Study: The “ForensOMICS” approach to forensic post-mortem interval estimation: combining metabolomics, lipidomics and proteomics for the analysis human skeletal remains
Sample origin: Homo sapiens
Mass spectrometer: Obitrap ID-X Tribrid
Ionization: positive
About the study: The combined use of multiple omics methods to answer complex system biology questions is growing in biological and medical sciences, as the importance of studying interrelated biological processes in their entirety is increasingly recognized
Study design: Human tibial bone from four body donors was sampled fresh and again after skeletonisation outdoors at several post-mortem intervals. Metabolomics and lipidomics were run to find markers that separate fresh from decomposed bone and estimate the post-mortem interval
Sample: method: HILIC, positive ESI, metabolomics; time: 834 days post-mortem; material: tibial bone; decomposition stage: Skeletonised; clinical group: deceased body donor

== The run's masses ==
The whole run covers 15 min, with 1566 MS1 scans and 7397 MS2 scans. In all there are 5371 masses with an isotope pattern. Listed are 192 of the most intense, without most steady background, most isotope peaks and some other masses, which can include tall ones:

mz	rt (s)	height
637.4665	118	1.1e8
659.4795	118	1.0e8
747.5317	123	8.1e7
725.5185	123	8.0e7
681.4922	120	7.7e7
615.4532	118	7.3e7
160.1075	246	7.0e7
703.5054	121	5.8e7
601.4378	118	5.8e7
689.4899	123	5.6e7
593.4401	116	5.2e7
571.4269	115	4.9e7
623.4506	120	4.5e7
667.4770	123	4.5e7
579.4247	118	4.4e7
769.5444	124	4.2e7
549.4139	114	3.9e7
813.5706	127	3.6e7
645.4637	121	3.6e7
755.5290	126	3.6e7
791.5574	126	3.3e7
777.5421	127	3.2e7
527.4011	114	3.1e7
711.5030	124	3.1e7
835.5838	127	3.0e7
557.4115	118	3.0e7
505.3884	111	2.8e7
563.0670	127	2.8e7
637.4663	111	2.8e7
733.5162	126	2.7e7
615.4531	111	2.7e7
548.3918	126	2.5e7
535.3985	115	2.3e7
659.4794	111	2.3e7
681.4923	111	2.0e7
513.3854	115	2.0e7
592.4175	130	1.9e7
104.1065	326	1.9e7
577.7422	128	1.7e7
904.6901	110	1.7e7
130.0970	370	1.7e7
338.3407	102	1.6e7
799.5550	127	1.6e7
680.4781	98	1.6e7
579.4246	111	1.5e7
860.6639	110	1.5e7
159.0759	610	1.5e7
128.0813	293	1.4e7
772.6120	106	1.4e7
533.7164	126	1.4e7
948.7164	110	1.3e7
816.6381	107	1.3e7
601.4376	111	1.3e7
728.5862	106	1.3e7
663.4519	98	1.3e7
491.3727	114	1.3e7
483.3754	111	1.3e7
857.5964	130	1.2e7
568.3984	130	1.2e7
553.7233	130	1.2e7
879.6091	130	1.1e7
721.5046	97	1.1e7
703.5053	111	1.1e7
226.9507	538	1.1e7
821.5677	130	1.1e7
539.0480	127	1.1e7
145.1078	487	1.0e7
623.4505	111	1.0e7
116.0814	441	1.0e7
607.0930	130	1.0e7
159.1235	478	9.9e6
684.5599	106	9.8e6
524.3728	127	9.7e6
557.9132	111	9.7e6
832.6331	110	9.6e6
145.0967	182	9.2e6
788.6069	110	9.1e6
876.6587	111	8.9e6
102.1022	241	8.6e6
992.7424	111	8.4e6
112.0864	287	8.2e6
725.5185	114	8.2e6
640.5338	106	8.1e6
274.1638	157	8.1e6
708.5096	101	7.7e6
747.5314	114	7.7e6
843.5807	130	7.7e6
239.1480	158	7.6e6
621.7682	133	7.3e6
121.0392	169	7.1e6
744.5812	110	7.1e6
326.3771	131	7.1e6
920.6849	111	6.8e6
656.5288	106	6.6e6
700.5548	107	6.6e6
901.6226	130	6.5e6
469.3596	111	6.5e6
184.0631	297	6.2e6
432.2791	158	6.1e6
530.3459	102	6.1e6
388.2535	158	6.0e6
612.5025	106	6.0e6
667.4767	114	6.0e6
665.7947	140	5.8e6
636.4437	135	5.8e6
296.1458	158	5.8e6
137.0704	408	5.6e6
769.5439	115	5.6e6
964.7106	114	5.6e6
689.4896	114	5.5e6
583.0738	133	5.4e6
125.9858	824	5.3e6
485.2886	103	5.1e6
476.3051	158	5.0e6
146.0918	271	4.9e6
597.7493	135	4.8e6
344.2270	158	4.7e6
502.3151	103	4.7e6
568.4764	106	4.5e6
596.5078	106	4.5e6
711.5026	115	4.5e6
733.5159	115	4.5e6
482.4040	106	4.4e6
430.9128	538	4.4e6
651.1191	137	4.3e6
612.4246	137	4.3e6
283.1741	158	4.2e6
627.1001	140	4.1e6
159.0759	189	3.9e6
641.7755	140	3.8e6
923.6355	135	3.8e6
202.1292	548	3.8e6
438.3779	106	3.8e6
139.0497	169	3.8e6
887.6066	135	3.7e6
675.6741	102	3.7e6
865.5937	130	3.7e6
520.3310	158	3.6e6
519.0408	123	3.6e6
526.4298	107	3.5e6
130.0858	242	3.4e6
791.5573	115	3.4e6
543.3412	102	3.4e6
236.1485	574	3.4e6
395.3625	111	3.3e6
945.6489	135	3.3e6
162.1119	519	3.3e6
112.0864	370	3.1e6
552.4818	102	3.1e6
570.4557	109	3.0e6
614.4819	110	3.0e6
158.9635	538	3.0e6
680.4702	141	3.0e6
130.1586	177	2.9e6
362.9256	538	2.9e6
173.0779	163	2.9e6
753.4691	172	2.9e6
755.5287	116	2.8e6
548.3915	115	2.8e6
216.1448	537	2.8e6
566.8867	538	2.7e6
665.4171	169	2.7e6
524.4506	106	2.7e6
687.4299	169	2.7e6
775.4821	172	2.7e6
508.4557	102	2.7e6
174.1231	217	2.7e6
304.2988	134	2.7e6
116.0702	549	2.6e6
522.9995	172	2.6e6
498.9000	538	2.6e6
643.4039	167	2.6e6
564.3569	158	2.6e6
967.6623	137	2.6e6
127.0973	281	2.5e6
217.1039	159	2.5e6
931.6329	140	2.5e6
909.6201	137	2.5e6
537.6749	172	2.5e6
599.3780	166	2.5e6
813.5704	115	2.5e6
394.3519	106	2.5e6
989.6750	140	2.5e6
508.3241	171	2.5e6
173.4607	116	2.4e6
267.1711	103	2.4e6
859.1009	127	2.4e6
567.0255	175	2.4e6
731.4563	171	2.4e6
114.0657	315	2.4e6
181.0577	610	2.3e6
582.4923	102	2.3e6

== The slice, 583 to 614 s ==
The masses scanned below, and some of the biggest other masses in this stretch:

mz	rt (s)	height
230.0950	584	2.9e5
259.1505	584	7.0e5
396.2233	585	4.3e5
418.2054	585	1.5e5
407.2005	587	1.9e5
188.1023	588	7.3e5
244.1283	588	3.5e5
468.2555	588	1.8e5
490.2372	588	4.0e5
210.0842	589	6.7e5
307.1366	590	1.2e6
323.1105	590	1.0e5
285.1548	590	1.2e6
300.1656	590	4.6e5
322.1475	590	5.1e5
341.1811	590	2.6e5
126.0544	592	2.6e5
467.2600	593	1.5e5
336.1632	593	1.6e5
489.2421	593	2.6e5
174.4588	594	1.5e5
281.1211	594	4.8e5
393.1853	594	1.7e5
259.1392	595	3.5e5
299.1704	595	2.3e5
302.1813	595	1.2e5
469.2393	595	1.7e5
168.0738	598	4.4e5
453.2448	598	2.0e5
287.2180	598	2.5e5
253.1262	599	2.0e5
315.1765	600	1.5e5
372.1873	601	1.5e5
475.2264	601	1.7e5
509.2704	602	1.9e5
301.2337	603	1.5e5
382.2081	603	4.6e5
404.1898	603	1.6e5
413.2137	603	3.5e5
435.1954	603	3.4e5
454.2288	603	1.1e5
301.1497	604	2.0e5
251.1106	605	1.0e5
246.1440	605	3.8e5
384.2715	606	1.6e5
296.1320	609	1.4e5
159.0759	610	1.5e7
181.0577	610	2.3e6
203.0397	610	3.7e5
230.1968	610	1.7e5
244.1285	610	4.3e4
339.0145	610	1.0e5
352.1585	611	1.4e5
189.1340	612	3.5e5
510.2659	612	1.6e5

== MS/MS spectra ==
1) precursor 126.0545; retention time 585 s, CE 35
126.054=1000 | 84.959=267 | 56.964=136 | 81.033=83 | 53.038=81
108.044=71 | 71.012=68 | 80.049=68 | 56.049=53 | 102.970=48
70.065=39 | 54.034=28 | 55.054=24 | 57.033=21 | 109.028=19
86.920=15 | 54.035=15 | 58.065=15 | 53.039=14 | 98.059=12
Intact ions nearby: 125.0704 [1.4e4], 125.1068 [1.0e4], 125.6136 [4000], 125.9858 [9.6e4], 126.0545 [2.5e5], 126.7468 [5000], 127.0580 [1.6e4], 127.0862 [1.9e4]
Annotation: The ion is C6H8NO2+. May be an in-source fragment. Estimated probability 0.98.
Fragment ions: 53.038 C4H5+ (C2H3NO2 lost); 54.034 C3H4N+ (C3H4O2 lost); 55.054 C4H7+ (C2HNO2 lost); 56.049 C3H6N+ (C3H2O2 lost); 57.033 C3H5O+ (C3H3NO lost); 70.065 C4H8N+ (C2O2 lost); 71.012 C3H3O2+ (C3H5N lost); 80.049 C5H6N+ (CH2O2 lost); 81.033 C5H5O+ (CH3NO lost); 98.059 C5H8NO+ (CO lost); 108.044 C6H6NO+ (H2O lost); 109.028 C6H5O2+ (NH3 lost); 126.054 C6H8NO2+ (precursor)

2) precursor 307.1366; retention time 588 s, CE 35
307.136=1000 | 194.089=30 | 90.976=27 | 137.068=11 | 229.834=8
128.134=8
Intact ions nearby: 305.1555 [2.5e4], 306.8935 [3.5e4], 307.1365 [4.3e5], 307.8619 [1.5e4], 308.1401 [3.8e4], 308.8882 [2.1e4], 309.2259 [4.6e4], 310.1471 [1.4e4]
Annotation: C12H20N4NaO4+; most likely C12H20N4O4 as [M+Na]+. No structure assigned.

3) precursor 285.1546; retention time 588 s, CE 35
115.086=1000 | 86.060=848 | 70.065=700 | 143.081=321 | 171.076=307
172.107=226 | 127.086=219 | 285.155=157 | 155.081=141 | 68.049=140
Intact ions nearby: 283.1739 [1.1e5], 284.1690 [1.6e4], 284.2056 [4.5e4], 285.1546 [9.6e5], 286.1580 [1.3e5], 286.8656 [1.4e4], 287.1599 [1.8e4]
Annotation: Comes out with scan 2, and together they fit one molecule, C12H20N4O4, as [M+Na]+ there and [M+H]+ here. The ion is then C12H21N4O4+.
Fragment ions: 68.049 C4H6N+; 70.065 C4H8N+; 86.060 C4H8NO+; 115.086 C5H11N2O+; 127.086 C6H11N2O+; 143.081 C6H11N2O2+; 155.081 C7H11N2O2+; 171.076 C7H11N2O3+; 172.107 C7H14N3O2+; 285.155 C12H21N4O4+ (precursor)

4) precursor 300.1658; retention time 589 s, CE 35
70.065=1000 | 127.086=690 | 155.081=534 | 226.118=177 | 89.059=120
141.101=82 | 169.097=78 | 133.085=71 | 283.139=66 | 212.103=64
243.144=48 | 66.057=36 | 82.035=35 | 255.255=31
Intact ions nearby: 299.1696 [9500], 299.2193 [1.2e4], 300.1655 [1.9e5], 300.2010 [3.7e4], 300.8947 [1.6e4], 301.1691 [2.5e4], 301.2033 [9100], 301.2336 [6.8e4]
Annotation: C12H22N5O4+; most likely C12H21N5O4 as [M+H]+. No structure assigned. Estimated probability 0.99. Class: Polypeptides.
Fragment ions: 70.065 C4H8N+; 89.059 C4H9O2+; 127.086 C6H11N2O+; 133.085 C6H13O3+; 141.101 C7H13N2O+; 155.081 C7H11N2O2+; 169.097 C8H13N2O2+; 226.118 C10H16N3O3+ (C2H6N2O lost); 243.144 C10H19N4O3+ (C2H3NO lost); 283.139 C12H19N4O4+ (NH3 lost)
Candidates for C12H21N5O4 [M+H]+, with the chance of each: CC(NC(=O)C1CCCN1C(=O)CN)C(=O)NCC(N)=O (in silico) (0.21); other (0.79)

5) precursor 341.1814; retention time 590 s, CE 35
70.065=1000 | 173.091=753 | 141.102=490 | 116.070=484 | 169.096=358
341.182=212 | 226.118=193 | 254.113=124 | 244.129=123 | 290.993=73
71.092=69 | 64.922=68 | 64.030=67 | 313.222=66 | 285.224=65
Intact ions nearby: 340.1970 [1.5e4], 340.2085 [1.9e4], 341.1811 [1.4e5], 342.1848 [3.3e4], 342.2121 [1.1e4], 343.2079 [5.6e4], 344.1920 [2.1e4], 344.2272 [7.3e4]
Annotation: C15H25N4O5+; most likely C15H24N4O5 as [M+H]+. No structure assigned. Estimated probability 1.00. Class: Polypeptides.
Fragment ions: 70.065 C4H8N+; 116.070 C5H10NO2+; 141.102 C7H13N2O+; 169.096 C8H13N2O2+; 173.091 C7H13N2O3+; 226.118 C10H16N3O3+; 244.129 C10H18N3O4+ (C5H7NO lost); 254.113 C11H16N3O4+ (C4H9NO lost); 341.182 C15H25N4O5+ (precursor)
Candidates for C15H24N4O5 [M+H]+, with the chance of each: CC(NC(=O)C1CCCN1)C(=O)NCC(=O)N1CCCC1C(=O)O (in silico) (0.23); other (0.77)

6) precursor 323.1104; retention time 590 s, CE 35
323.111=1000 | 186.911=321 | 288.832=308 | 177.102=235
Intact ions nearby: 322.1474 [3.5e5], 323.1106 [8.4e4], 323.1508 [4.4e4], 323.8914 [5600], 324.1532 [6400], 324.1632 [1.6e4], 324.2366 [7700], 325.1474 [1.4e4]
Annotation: Elutes with scan 2, and together they fit one molecule, C12H20N4O4, as [M+Na]+ there and [M+K]+ here. The ion is then C12H20KN4O4+.

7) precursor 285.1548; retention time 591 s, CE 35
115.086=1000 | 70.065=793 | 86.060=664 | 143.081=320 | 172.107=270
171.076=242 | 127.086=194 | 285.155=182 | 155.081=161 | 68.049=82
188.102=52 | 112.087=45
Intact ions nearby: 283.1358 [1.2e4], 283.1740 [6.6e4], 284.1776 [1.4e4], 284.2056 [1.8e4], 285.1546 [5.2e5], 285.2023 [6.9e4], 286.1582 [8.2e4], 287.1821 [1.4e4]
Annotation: Appears at about the same time as scan 2, and together they fit one molecule, C12H20N4O4, as [M+Na]+ there and [M+H]+ here. That would make the ion C12H21N4O4+.
Fragment ions: 68.049 C4H6N+; 70.065 C4H8N+; 86.060 C4H8NO+; 112.087 C5H10N3+; 115.086 C5H11N2O+; 127.086 C6H11N2O+; 143.081 C6H11N2O2+; 155.081 C7H11N2O2+; 171.076 C7H11N2O3+; 172.107 C7H14N3O2+; 188.102 C7H14N3O3+ (C5H7NO lost); 285.155 C12H21N4O4+ (precursor)
Candidates for C12H20N4O4 [M+H]+, with the chance of each: NC(=O)C1CCCN1C(=O)CNC(=O)C1CC(O)CN1 (in silico) (0.21); other (0.79)

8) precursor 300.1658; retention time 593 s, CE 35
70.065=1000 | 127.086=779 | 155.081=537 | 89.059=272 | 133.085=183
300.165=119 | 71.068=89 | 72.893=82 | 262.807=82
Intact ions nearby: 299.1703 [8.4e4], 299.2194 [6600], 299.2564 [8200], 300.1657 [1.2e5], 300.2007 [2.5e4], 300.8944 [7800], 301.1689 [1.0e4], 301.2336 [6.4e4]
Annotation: C12H22N5O4+; most likely C12H21N5O4 as [M+H]+. No structure assigned. Estimated probability 0.99. Class: Polypeptides.
Fragment ions: 70.065 C4H8N+; 89.059 C4H9O2+; 127.086 C6H11N2O+; 133.085 C6H13O3+; 155.081 C7H11N2O2+; 300.165 C12H22N5O4+ (precursor)
Candidates for C12H21N5O4 [M+H]+, with the chance of each: CC(NC(=O)C1CCCN1C(=O)CN)C(=O)NCC(N)=O (in silico) (0.21); other (0.79)

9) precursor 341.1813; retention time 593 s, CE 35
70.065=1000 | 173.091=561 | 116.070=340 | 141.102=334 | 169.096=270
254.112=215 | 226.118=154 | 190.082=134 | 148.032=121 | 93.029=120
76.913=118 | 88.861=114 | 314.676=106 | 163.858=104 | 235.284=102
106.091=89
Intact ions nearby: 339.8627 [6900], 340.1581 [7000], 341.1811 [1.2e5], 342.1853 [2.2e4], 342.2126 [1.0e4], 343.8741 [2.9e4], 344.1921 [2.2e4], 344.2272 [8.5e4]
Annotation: C15H25N4O5+; most likely C15H24N4O5 as [M+H]+. No structure assigned. Estimated probability 0.96. Class: Polypeptides.
Fragment ions: 70.065 C4H8N+; 116.070 C5H10NO2+; 141.102 C7H13N2O+; 169.096 C8H13N2O2+; 173.091 C7H13N2O3+; 190.082 C6H12N3O4+; 226.118 C10H16N3O3+; 254.112 C11H16N3O4+ (C4H9NO lost)
Candidates for C15H24N4O5 [M+H]+, with the chance of each: CC(NC(=O)C1CCCN1)C(=O)NCC(=O)N1CCCC1C(=O)O (in silico) (0.23); other (0.77)

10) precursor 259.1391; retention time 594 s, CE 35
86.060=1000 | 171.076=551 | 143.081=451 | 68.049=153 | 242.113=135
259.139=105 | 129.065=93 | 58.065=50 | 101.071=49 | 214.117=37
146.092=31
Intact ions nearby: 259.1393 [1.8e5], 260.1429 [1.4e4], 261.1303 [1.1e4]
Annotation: C10H19N4O4+; most likely C10H18N4O4 as [M+H]+. No structure assigned. Estimated probability 0.99. Class: Carboxylic acids and derivatives.
Fragment ions: 58.065 C3H8N+; 68.049 C4H6N+; 86.060 C4H8NO+; 101.071 C4H9N2O+; 129.065 C5H9N2O2+; 143.081 C6H11N2O2+; 171.076 C7H11N2O3+ (C3H8N2O lost); 242.113 C10H16N3O4+ (NH3 lost); 259.139 C10H19N4O4+ (precursor)
Candidates for C10H18N4O4 [M+H]+, with the chance of each: CC(NC(=O)C1CC(O)CN1C(=O)CN)C(N)=O (in silico) (0.14); CC(NC(=O)CNC(=O)C1CC(O)CN1)C(N)=O (in silico) (0.04); other (0.82)

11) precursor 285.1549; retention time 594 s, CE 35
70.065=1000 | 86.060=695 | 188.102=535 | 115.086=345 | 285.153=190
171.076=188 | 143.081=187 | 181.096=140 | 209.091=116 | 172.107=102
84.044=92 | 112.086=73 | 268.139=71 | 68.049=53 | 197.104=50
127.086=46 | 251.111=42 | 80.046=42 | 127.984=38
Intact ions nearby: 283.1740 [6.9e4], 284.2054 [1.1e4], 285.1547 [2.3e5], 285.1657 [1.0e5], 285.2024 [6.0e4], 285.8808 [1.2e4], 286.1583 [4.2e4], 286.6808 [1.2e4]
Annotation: Elutes with scan 2, and together they fit one molecule, C12H20N4O4, as [M+Na]+ there and [M+H]+ here. So this ion is probably C12H21N4O4+.
Fragment ions: 68.049 C4H6N+; 70.065 C4H8N+; 84.044 C4H6NO+; 86.060 C4H8NO+; 112.086 C5H10N3+; 115.086 C5H11N2O+; 127.086 C6H11N2O+; 143.081 C6H11N2O2+; 171.076 C7H11N2O3+; 172.107 C7H14N3O2+; 181.096 C9H13N2O2+; 188.102 C7H14N3O3+ (C5H7NO lost); 209.091 C10H13N2O3+ (C2H8N2O lost); 285.153 C12H21N4O4+ (precursor)
Candidates for C12H20N4O4 [M+H]+, with the chance of each: NC(=O)CNC(=O)C1CC(O)CN1C(=O)C1CCCN1 (in silico) (0.21); other (0.79)

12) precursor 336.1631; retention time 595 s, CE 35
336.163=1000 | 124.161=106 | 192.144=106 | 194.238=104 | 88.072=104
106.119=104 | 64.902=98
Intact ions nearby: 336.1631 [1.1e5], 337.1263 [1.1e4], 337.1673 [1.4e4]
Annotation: The ion is C13H23N5NaO4+. This ion alone may not settle the call.

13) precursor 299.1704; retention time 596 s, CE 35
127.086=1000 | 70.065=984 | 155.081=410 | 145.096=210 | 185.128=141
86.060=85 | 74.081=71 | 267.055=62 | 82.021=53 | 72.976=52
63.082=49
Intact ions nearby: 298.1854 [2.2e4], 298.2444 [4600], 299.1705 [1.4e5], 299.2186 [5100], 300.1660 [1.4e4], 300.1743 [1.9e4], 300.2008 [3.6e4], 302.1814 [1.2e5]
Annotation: C13H23N4O4+; most likely C13H22N4O4 as [M+H]+. No structure assigned. Estimated probability 0.97.
Fragment ions: 70.065 C4H8N+; 86.060 C4H8NO+; 127.086 C6H11N2O+; 145.096 C6H13N2O2+; 155.081 C7H11N2O2+; 185.128 C9H17N2O2+

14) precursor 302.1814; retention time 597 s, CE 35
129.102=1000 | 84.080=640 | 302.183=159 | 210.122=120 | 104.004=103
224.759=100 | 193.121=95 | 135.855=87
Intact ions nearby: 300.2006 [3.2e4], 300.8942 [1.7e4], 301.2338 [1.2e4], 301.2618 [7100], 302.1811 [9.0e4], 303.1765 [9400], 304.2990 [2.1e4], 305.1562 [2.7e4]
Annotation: The ion is C12H24N5O4+. This ion alone may not settle the call. Estimated probability 0.96.
Fragment ions: 84.080 C5H10N+; 129.102 C6H13N2O+; 210.122 C10H16N3O2+ (C2H8N2O2 lost); 302.183 C12H24N5O4+ (precursor)

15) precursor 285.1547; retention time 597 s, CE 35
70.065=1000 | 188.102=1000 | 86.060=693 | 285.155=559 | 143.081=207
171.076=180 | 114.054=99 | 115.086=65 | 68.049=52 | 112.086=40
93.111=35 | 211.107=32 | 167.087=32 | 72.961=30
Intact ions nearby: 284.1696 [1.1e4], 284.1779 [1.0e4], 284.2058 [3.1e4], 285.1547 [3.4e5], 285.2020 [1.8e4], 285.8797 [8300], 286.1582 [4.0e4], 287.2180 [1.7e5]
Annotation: Comes out with scan 2, and together they fit one molecule, C12H20N4O4, as [M+Na]+ there and [M+H]+ here. So this ion is probably C12H21N4O4+.
Fragment ions: 68.049 C4H6N+; 70.065 C4H8N+; 86.060 C4H8NO+; 112.086 C5H10N3+; 114.054 C5H8NO2+; 115.086 C5H11N2O+; 143.081 C6H11N2O2+; 171.076 C7H11N2O3+; 188.102 C7H14N3O3+ (C5H7NO lost); 285.155 C12H21N4O4+ (precursor)

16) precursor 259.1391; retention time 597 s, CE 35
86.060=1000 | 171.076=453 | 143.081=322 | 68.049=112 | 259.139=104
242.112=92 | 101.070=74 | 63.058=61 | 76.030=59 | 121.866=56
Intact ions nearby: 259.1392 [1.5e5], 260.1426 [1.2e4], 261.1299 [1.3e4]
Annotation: The ion is C10H19N4O4+. Estimated probability 1.00. Class: Carboxylic acids and derivatives.
Fragment ions: 68.049 C4H6N+; 86.060 C4H8NO+; 101.070 C4H9N2O+; 143.081 C6H11N2O2+; 171.076 C7H11N2O3+ (C3H8N2O lost); 242.112 C10H16N3O4+ (NH3 lost); 259.139 C10H19N4O4+ (precursor)

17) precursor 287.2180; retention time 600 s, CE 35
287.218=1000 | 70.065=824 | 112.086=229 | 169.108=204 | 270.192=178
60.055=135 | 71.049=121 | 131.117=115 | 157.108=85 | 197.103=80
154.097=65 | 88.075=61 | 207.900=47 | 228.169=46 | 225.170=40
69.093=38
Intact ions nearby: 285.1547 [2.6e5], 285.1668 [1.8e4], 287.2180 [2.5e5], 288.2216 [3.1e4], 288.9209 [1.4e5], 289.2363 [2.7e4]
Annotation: C12H27N6O2+; most likely C12H26N6O2 as [M+H]+. No structure assigned. Estimated probability 0.98. Class: Carboxylic acids and derivatives.
Fragment ions: 70.065 C4H8N+; 71.049 C4H7O+; 88.075 C4H10NO+; 112.086 C5H10N3+; 131.117 C6H15N2O+; 154.097 C7H12N3O+; 157.108 C6H13N4O+; 169.108 C7H13N4O+; 225.170 C11H21N4O+ (CH6N2O lost); 228.169 C11H22N3O2+ (CH5N3 lost); 270.192 C12H24N5O2+ (NH3 lost); 287.218 C12H27N6O2+ (precursor)
Candidates for C12H26N6O2 [M+H]+, with the chance of each: CC(C)CNC(=O)CNC(=O)C(N)CCCN=C(N)N (in silico) (0.19); other (0.81)

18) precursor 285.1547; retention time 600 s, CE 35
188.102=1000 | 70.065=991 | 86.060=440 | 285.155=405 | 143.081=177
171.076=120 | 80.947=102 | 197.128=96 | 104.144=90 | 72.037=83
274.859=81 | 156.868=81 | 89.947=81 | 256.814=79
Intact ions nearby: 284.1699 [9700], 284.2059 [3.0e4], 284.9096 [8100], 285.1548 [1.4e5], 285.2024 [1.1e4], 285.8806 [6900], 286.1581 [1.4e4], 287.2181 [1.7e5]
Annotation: This mass peaks at the same time as that of scan 2, and together they fit one molecule, C12H20N4O4, as [M+Na]+ there and [M+H]+ here. So this ion is probably C12H21N4O4+.
Fragment ions: 70.065 C4H8N+; 86.060 C4H8NO+; 143.081 C6H11N2O2+; 171.076 C7H11N2O3+; 188.102 C7H14N3O3+ (C5H7NO lost); 197.128 C10H17N2O2+ (C2H4N2O2 lost); 285.155 C12H21N4O4+ (precursor)
Candidates for C12H20N4O4 [M+H]+, with the chance of each: NC(=O)CNC(=O)C1CC(O)CN1C(=O)C1CCCN1 (in silico) (0.21); other (0.79)

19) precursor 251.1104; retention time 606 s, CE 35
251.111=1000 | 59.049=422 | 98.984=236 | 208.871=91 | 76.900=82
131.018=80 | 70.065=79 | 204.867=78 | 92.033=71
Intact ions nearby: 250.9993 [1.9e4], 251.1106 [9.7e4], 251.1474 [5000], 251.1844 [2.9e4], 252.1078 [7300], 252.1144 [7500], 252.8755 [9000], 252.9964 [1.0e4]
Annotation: Formula candidates: C9H16N4NaO3+ 0.13. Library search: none.

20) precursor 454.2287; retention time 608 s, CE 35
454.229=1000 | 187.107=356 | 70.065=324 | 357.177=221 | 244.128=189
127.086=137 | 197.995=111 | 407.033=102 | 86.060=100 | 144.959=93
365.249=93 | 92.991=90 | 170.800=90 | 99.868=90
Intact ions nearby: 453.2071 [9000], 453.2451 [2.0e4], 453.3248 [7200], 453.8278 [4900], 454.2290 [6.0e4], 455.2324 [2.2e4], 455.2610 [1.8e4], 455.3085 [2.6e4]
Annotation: C20H32N5O7+; most likely C20H31N5O7 as [M+H]+. No structure assigned. Estimated probability 0.91. Class: Polypeptides. A better scan would help confirm this.
Fragment ions: 70.065 C4H8N+; 86.060 C4H8NO+; 127.086 C6H11N2O+; 187.107 C8H15N2O3+; 244.128 C10H18N3O4+; 454.229 C20H32N5O7+ (precursor)
Candidates for C20H31N5O7 [M+H]+, with the chance of each: CC(NC(=O)C1CCCN1C(=O)CNC(=O)C1CC(O)CN1C(=O)C1CCCN1)C(=O)O (in silico) (0.13); other (0.87)

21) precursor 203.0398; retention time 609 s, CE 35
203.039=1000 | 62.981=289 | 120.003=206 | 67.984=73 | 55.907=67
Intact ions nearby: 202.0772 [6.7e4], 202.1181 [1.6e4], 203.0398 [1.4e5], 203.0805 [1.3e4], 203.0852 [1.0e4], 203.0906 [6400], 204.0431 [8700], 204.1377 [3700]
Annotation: Reads as inorganic or metal-containing ion. Estimated probability 0.65.

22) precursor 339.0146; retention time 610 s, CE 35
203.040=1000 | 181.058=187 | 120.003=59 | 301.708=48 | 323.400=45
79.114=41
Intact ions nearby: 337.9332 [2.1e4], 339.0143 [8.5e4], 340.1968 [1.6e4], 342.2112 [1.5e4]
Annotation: Formula candidates: C8H12N4O7PS+ 0.09. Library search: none.

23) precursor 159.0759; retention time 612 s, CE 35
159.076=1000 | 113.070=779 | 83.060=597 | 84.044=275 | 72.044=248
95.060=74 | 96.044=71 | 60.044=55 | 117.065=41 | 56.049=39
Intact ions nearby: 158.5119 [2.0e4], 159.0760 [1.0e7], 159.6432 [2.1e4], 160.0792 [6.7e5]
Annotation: C6H10N2O3, seen as [M+H]+. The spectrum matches 5-hydroxyectoine, CC1=NC(C(=O)O)C(O)CN1 (MSI level 2). A positional isomer or stereoisomer could give the same spectrum. Class: Organic acids and derivatives / Carboxylic acids and derivatives.
Fragment ions: 56.049 C3H6N+; 60.044 C2H6NO+ (C4H5NO2 lost); 72.044 C3H6NO+ (C3H5NO2 lost); 83.060 C4H7N2+ (C2H4O3 lost); 84.044 C4H6NO+ (C2H5NO2 lost); 95.060 C5H7N2+ (CH2O2 + H2O lost); 96.044 C5H6NO+ (CH5NO2 lost); 113.070 C5H9N2O+ (CH2O2 lost); 117.065 C4H9N2O2+ (C2H2O lost); 159.076 C6H11N2O3+ (precursor)

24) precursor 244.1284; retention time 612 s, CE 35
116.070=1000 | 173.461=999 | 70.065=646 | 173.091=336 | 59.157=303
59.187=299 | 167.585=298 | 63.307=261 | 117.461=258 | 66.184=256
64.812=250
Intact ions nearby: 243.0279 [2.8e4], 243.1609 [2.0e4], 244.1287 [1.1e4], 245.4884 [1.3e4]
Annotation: Tentatively alanylglycyl-proline, CC(N)C(=O)NCC(=O)N1CCCC1C(=O)O or a related isomer (C10H17N3O4, [M+H]+). Some main peaks are unassigned, so the spectrum may be mixed.

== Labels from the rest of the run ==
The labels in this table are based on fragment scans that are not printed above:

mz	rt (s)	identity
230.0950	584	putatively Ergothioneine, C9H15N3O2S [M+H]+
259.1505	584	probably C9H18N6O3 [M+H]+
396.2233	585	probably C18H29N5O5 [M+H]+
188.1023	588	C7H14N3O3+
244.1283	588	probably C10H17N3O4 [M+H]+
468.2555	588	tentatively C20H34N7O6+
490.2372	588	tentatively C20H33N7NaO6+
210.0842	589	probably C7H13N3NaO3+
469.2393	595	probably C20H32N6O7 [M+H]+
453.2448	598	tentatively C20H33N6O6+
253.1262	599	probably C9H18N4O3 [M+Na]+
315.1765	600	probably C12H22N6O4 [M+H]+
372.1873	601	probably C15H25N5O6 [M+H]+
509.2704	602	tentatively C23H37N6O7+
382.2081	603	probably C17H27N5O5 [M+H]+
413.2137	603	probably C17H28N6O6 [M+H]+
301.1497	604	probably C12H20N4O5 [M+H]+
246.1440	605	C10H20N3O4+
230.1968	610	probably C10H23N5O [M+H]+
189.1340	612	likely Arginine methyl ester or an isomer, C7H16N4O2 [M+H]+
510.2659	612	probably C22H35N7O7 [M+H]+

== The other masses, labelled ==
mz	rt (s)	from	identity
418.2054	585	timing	probably [M+Na]+ of the molecule that gives 396.2233 (C18H29N5O5)
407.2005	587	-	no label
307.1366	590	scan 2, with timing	probably [M+Na]+ of the molecule that gives 285.1548 (C12H20N4O4)
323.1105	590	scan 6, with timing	probably [M+K]+ of the molecule that gives 285.1548 (C12H20N4O4)
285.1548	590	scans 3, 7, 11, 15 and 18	probably C12H20N4O4 [M+H]+
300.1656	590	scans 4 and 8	probably C12H21N5O4 [M+H]+
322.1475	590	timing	probably [M+Na]+ of the molecule that gives 300.1656 (C12H21N5O4)
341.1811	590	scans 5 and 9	probably C15H24N4O5 [M+H]+
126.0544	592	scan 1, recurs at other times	C6H8NO2+ (perhaps background, or a peak's tail)
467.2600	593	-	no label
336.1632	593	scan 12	probably C13H23N5NaO4+
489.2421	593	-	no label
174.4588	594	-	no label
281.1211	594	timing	probably [M+Na]+ of the molecule that gives 259.1392 (C10H18N4O4)
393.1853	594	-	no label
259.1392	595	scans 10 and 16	probably C10H18N4O4 [M+H]+
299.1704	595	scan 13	probably C13H22N4O4 [M+H]+
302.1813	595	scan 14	probably C12H24N5O4+
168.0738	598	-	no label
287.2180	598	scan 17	probably C12H26N6O2 [M+H]+
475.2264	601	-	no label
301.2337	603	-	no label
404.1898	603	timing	probably [M+Na]+ of the molecule that gives 382.2081 (C17H27N5O5)
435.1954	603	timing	probably [M+Na]+ of the molecule that gives 413.2137 (C17H28N6O6)
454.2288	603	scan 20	probably C20H31N5O7 [M+H]+
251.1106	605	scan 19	no label
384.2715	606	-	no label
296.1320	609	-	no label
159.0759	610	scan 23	putatively 5-hydroxyectoine, C6H10N2O3 [M+H]+
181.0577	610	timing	probably [M+Na]+ of the molecule that gives 159.0759 (putatively 5-hydroxyectoine)
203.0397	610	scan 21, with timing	probably [M+2Na-H]+ of the molecule that gives 159.0759 (putatively 5-hydroxyectoine)
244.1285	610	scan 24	tentatively alanylglycyl-proline or an isomer, C10H17N3O4 [M+H]+ (the spectrum may be mixed)
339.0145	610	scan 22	no label
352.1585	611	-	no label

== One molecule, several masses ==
- At 585 s, 2 masses probably come from one molecule, C18H29N5O5: 396.2233 [M+H]+ and 418.2054 [M+Na]+.
- At 590 s, 3 masses probably come from one molecule, C12H20N4O4: 285.1548 [M+H]+, 307.1366 [M+Na]+ and 323.1105 [M+K]+.
- At 590 s, 2 masses probably come from one molecule, C12H21N5O4: 300.1656 [M+H]+ and 322.1475 [M+Na]+.
- At 595 s, 2 masses probably come from one molecule, C10H18N4O4: 259.1392 [M+H]+ and 281.1211 [M+Na]+.
- At 603 s, 2 masses probably come from one molecule, C17H27N5O5: 382.2081 [M+H]+ and 404.1898 [M+Na]+.
- At 603 s, 2 masses probably come from one molecule, C17H28N6O6: 413.2137 [M+H]+ and 435.1954 [M+Na]+.
- At 610 s, 3 masses probably come from one molecule, putatively 5-hydroxyectoine (C6H10N2O3): 159.0759 [M+H]+, 181.0577 [M+Na]+ and 203.0397 [M+2Na-H]+.